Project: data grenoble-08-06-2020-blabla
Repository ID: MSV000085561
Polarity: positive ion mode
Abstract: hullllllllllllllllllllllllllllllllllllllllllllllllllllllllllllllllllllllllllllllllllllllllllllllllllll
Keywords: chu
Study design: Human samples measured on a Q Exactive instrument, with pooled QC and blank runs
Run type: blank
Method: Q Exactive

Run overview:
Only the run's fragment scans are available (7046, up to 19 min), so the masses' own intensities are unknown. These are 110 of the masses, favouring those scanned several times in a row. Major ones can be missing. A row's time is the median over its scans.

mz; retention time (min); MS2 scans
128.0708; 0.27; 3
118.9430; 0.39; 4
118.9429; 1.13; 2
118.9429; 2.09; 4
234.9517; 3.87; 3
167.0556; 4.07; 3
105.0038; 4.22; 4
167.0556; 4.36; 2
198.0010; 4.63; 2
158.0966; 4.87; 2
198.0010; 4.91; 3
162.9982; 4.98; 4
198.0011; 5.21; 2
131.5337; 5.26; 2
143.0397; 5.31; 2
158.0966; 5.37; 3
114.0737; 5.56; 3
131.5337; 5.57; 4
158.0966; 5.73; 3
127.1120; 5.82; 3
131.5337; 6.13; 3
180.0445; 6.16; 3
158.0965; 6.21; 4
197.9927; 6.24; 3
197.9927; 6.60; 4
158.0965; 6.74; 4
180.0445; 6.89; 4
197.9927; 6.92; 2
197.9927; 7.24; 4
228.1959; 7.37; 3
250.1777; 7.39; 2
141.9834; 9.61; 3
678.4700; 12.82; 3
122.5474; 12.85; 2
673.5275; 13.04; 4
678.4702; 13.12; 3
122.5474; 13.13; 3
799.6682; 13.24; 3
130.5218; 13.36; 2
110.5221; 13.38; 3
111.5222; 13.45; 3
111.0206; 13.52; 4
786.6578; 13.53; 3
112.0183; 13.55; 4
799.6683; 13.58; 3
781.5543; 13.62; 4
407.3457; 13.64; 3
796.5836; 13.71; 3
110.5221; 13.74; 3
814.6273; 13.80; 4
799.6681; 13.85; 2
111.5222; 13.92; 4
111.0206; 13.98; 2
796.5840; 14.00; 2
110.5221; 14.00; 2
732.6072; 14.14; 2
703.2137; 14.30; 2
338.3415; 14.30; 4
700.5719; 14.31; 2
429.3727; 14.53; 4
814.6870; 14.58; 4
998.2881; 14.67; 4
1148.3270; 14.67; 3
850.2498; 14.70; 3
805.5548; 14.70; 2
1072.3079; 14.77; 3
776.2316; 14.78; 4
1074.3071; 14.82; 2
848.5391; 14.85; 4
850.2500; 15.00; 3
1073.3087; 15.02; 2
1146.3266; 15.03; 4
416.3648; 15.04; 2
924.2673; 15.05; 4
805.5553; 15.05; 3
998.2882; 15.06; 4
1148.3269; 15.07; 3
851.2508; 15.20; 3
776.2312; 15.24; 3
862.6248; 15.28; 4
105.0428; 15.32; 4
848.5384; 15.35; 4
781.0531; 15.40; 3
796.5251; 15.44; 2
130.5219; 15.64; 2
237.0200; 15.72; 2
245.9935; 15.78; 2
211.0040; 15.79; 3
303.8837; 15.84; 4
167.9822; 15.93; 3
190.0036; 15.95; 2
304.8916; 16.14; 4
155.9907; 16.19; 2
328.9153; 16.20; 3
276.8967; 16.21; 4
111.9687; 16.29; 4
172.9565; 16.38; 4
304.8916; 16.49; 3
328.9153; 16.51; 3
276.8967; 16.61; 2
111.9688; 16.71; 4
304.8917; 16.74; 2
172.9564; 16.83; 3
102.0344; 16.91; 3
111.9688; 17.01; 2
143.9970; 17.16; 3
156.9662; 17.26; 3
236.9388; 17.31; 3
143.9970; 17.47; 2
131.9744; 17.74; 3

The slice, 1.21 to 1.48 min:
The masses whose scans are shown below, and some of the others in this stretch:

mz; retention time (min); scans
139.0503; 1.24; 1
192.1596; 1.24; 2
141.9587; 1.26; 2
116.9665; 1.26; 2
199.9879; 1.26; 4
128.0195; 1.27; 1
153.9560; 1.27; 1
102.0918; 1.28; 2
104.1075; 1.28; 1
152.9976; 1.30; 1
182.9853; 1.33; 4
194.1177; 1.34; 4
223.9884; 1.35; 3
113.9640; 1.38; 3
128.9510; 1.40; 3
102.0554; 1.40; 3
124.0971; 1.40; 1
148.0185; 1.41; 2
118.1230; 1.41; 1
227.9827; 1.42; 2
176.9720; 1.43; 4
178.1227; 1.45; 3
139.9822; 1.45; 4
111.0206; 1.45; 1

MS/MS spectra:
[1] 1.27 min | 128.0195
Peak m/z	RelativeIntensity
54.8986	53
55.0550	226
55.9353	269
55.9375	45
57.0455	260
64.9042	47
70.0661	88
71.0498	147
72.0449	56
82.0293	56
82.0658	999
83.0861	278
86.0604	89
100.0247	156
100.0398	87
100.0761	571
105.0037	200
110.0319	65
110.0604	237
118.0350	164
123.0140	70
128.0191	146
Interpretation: Mass differences fit CO to 100.0247.

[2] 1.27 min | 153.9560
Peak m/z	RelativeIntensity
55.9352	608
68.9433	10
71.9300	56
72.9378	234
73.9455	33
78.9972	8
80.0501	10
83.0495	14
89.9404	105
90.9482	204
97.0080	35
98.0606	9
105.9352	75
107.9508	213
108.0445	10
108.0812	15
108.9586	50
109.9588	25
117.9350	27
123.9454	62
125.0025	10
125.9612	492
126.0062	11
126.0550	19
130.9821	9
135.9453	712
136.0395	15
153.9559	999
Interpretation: Probably not a sample metabolite as such: iron adduct ion, FeC2H5NO2Na+. Estimated probability 0.97.

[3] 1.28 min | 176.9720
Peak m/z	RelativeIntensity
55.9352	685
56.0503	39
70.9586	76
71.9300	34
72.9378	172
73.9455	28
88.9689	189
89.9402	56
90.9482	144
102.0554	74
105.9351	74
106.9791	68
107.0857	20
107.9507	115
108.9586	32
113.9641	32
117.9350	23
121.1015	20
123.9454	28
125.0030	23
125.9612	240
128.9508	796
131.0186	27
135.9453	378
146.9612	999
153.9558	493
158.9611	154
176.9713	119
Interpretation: Likely inorganic or metal-containing ion. Estimated probability 0.80.

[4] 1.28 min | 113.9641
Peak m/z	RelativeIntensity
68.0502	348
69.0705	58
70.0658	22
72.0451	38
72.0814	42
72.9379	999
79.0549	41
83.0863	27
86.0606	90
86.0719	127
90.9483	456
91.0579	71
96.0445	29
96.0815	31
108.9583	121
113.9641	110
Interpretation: Probably not a sample metabolite as such: iron adduct ion, FeC2H4NO+. Estimated probability 0.97.

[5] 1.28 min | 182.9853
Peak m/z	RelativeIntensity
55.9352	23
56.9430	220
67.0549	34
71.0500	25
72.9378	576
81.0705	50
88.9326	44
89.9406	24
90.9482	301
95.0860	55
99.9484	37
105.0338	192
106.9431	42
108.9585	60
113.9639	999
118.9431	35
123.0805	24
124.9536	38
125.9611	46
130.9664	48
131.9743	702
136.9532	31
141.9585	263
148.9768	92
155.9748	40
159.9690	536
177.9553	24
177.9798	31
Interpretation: Likely inorganic or metal-containing ion. This scan alone may not settle the call. Estimated probability 0.78.

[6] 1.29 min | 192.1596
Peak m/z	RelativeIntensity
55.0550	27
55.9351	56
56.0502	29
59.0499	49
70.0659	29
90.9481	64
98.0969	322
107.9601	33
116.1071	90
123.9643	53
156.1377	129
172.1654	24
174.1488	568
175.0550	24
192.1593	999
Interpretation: Likely Triisopropanolamine, CC(O)CN(CC(C)O)CC(C)O (C9H21NO3, [M+H]+). Estimated probability 0.86.
Assigned peaks: 192.1593 precursor; 174.1488 C9H20NO2+; 116.1071 C6H14NO+; 98.0969 C6H12N+; 70.0659 C4H8N+; 59.0499 C3H7O+; 56.0502 C3H6N+; 55.0550 C4H7+
Chance of each structure for C9H21NO3 [M+H]+: 0.86 Triisopropanolamine, CC(O)CN(CC(C)O)CC(C)O; 0.14 not listed

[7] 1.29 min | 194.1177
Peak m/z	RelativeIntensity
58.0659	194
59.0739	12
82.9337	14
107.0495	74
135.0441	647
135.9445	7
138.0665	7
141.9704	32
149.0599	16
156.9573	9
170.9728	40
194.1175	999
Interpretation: Tentatively (4-carboxyphenyl)methyl-trimethylazanium, C[N+](C)(C)Cc1ccc(C(=O)O)cc1 (C11H16NO2, [M]+). Estimated probability 0.57.
Assigned peaks: 194.1175 precursor; 135.0441 C8H7O2+; 107.0495 C7H7O+; 58.0659 C3H8N+
Chance of each structure for C11H16NO2 [M]+: 0.57 (4-carboxyphenyl)methyl-trimethylazanium, C[N+](C)(C)Cc1ccc(C(=O)O)cc1; 0.06 (3-carboxyphenyl)methyl-trimethylazanium, C[N+](C)(C)Cc1cccc(C(=O)O)c1; 0.37 not listed

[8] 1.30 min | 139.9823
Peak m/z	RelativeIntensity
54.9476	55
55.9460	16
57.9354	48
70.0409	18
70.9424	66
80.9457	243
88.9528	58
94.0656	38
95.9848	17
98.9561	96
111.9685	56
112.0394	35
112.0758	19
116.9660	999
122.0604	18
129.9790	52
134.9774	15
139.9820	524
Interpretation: Likely inorganic or metal-containing ion. Estimated probability 0.80.

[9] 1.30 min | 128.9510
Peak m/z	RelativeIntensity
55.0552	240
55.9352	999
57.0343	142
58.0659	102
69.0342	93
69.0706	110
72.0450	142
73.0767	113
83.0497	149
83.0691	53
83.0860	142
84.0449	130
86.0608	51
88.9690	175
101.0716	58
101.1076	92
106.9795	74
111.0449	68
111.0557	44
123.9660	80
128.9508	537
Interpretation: No annotation.

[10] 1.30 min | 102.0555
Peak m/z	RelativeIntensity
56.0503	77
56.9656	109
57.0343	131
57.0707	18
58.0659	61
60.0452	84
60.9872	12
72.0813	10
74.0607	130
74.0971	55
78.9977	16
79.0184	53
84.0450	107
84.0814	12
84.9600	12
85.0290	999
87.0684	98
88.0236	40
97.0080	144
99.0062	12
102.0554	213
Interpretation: Ion C4H8NO2+, likely [M+H]+ of C4H7NO2; structure open. Estimated probability 0.74.
Assigned peaks: 102.0554 precursor; 85.0290 C4H5O2+; 84.0450 C4H6NO+; 74.0607 C3H8NO+; 60.0452 C2H6NO+; 58.0659 C3H8N+; 57.0343 C3H5O+; 56.0503 C3H6N+
Chance of each structure for C4H7NO2 [M+H]+: 0.26 Acetoacetamide, CC(=O)CC(N)=O; 0.74 not listed

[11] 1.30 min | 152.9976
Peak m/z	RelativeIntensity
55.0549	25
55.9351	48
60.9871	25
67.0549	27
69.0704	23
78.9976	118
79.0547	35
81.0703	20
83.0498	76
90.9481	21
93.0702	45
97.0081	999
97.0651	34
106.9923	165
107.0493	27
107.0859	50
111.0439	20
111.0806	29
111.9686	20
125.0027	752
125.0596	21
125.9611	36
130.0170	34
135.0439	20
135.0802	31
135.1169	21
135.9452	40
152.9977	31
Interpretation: Likely metal adduct ion. Estimated probability 0.77.

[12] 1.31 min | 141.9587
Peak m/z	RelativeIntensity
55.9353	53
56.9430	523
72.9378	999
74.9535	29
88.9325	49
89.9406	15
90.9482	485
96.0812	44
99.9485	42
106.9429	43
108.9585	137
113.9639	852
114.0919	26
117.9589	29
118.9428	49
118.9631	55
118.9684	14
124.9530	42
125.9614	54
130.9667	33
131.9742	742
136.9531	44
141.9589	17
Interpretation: Likely inorganic or metal-containing ion. Estimated probability 0.80.

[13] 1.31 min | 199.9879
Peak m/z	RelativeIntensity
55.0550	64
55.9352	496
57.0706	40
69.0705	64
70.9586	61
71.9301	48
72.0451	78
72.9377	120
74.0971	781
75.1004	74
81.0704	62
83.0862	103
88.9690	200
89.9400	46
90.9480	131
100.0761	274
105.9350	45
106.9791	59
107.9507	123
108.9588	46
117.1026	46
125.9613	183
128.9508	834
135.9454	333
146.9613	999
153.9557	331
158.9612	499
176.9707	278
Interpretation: Likely inorganic or metal-containing ion. Estimated probability 0.80.

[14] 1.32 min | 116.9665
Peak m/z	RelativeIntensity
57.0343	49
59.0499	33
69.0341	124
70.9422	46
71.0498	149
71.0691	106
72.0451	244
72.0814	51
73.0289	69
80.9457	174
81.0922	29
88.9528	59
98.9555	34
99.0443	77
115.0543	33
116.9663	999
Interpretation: Mass differences fit H2O to 98.9555, 2 H2O to 80.9457.

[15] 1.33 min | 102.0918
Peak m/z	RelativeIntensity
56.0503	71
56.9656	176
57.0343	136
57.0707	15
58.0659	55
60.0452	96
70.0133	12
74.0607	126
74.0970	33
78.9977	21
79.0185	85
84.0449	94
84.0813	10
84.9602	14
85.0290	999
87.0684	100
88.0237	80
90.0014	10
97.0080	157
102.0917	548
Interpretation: Best ion formula, uncertain: C5H12NO+. Much of the strong signal is not assigned to this ion.

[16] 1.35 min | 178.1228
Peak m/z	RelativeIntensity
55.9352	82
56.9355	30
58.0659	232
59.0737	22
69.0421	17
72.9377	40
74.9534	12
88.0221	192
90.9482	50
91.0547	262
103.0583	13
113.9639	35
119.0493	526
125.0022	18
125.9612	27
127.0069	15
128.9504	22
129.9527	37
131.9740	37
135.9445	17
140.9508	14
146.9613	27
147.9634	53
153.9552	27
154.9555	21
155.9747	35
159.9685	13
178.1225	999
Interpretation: Best ion formula, uncertain: C11H16NO+. This spectrum alone may not be enough to confirm it. Estimated probability 0.84.
Assigned peaks: 178.1225 precursor; 119.0493 C8H7O+; 91.0547 C7H7+; 58.0659 C3H8N+
Chance of each structure for C11H16NO [M]+: 0.20 (2-formylphenyl)methyl-trimethylazanium, C[N+](C)(C)Cc1ccccc1C=O; 0.12 trimethyl(phenacyl)azanium, C[N+](C)(C)CC(=O)c1ccccc1; 0.08 (3-formylphenyl)methyl-trimethylazanium, C[N+](C)(C)Cc1cccc(C=O)c1; 0.05 (4-formylphenyl)methyl-trimethylazanium, C[N+](C)(C)Cc1ccc(C=O)cc1; 0.55 not listed

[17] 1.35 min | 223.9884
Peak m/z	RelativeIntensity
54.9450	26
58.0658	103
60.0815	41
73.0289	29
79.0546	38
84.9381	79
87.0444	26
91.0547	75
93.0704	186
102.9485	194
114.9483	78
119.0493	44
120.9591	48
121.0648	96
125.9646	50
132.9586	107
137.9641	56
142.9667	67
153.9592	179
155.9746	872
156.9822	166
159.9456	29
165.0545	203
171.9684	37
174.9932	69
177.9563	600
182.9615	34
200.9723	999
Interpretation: Likely inorganic or metal-containing ion. Estimated probability 0.80.

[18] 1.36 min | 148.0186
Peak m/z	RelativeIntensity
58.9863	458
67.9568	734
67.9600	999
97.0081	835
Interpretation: Likely inorganic or metal-containing ion. Estimated probability 0.65.

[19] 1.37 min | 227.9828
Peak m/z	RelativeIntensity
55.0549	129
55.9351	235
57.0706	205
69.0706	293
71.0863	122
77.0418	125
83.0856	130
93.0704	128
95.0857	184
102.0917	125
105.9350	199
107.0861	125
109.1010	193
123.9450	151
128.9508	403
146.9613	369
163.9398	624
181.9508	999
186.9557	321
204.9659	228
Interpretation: Likely inorganic or metal-containing ion. Estimated probability 0.80.

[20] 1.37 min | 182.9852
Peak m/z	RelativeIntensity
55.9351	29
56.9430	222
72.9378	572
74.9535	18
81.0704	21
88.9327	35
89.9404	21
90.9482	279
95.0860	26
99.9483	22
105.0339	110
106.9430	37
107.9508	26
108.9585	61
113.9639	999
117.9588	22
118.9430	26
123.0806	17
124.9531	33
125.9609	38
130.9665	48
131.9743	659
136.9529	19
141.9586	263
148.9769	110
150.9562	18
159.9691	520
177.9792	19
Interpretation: Likely inorganic or metal-containing ion. Estimated probability 0.80.

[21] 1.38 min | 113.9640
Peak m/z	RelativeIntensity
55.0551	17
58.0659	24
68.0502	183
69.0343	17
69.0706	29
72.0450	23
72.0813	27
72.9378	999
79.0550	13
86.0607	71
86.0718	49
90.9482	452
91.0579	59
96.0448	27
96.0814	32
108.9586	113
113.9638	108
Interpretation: Probably not a sample metabolite as such: iron adduct ion, FeC2H4NO+. Estimated probability 0.97.

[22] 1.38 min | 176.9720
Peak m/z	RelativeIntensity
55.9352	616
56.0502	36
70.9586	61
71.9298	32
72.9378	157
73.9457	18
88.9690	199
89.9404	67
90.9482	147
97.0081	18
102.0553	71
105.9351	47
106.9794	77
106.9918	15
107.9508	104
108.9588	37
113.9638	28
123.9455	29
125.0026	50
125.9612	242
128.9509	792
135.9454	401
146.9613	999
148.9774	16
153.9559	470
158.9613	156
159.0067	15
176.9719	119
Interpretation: Likely inorganic or metal-containing ion. Estimated probability 0.80.

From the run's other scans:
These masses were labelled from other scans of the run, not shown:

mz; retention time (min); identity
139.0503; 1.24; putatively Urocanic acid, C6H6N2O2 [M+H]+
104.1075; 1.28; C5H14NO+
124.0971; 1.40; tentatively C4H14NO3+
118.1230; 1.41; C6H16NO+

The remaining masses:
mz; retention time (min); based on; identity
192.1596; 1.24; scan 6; likely Triisopropanolamine, C9H21NO3 [M+H]+, usually a lab contaminant
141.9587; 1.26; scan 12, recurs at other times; probably an inorganic or metal-containing ion (perhaps background, or a peak's tail)
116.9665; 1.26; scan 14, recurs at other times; unknown (perhaps background, or a peak's tail)
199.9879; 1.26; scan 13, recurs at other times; probably an inorganic or metal-containing ion (perhaps background, or a peak's tail)
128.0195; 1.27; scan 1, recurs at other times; unknown (perhaps background, or a peak's tail)
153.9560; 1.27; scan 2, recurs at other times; probably an iron adduct ion (perhaps background, or a peak's tail)
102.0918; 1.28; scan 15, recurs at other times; tentatively C5H12NO+ (the spectrum may be mixed) (perhaps background, or a peak's tail)
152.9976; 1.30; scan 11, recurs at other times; probably a metal adduct ion (perhaps background, or a peak's tail)
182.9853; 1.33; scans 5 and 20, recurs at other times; probably an inorganic or metal-containing ion (perhaps background, or a peak's tail)
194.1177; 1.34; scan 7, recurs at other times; tentatively (4-carboxyphenyl)methyl-trimethylazanium, C11H16NO2 [M]+, usually a lab contaminant (perhaps background, or a peak's tail)
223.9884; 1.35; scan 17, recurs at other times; probably an inorganic or metal-containing ion (perhaps background, or a peak's tail)
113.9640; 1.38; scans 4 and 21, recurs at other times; probably an iron adduct ion (perhaps background, or a peak's tail)
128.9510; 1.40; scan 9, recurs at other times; unknown (perhaps background, or a peak's tail)
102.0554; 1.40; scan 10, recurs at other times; probably C4H7NO2 [M+H]+ (perhaps background, or a peak's tail)
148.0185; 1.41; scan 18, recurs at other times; probably an inorganic or metal-containing ion (perhaps background, or a peak's tail)
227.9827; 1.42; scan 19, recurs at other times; probably an inorganic or metal-containing ion (perhaps background, or a peak's tail)
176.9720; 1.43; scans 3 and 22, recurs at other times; probably an inorganic or metal-containing ion (perhaps background, or a peak's tail)
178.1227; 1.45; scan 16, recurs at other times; tentatively C11H16NO+ (perhaps background, or a peak's tail)
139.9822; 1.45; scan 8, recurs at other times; probably an inorganic or metal-containing ion (perhaps background, or a peak's tail)
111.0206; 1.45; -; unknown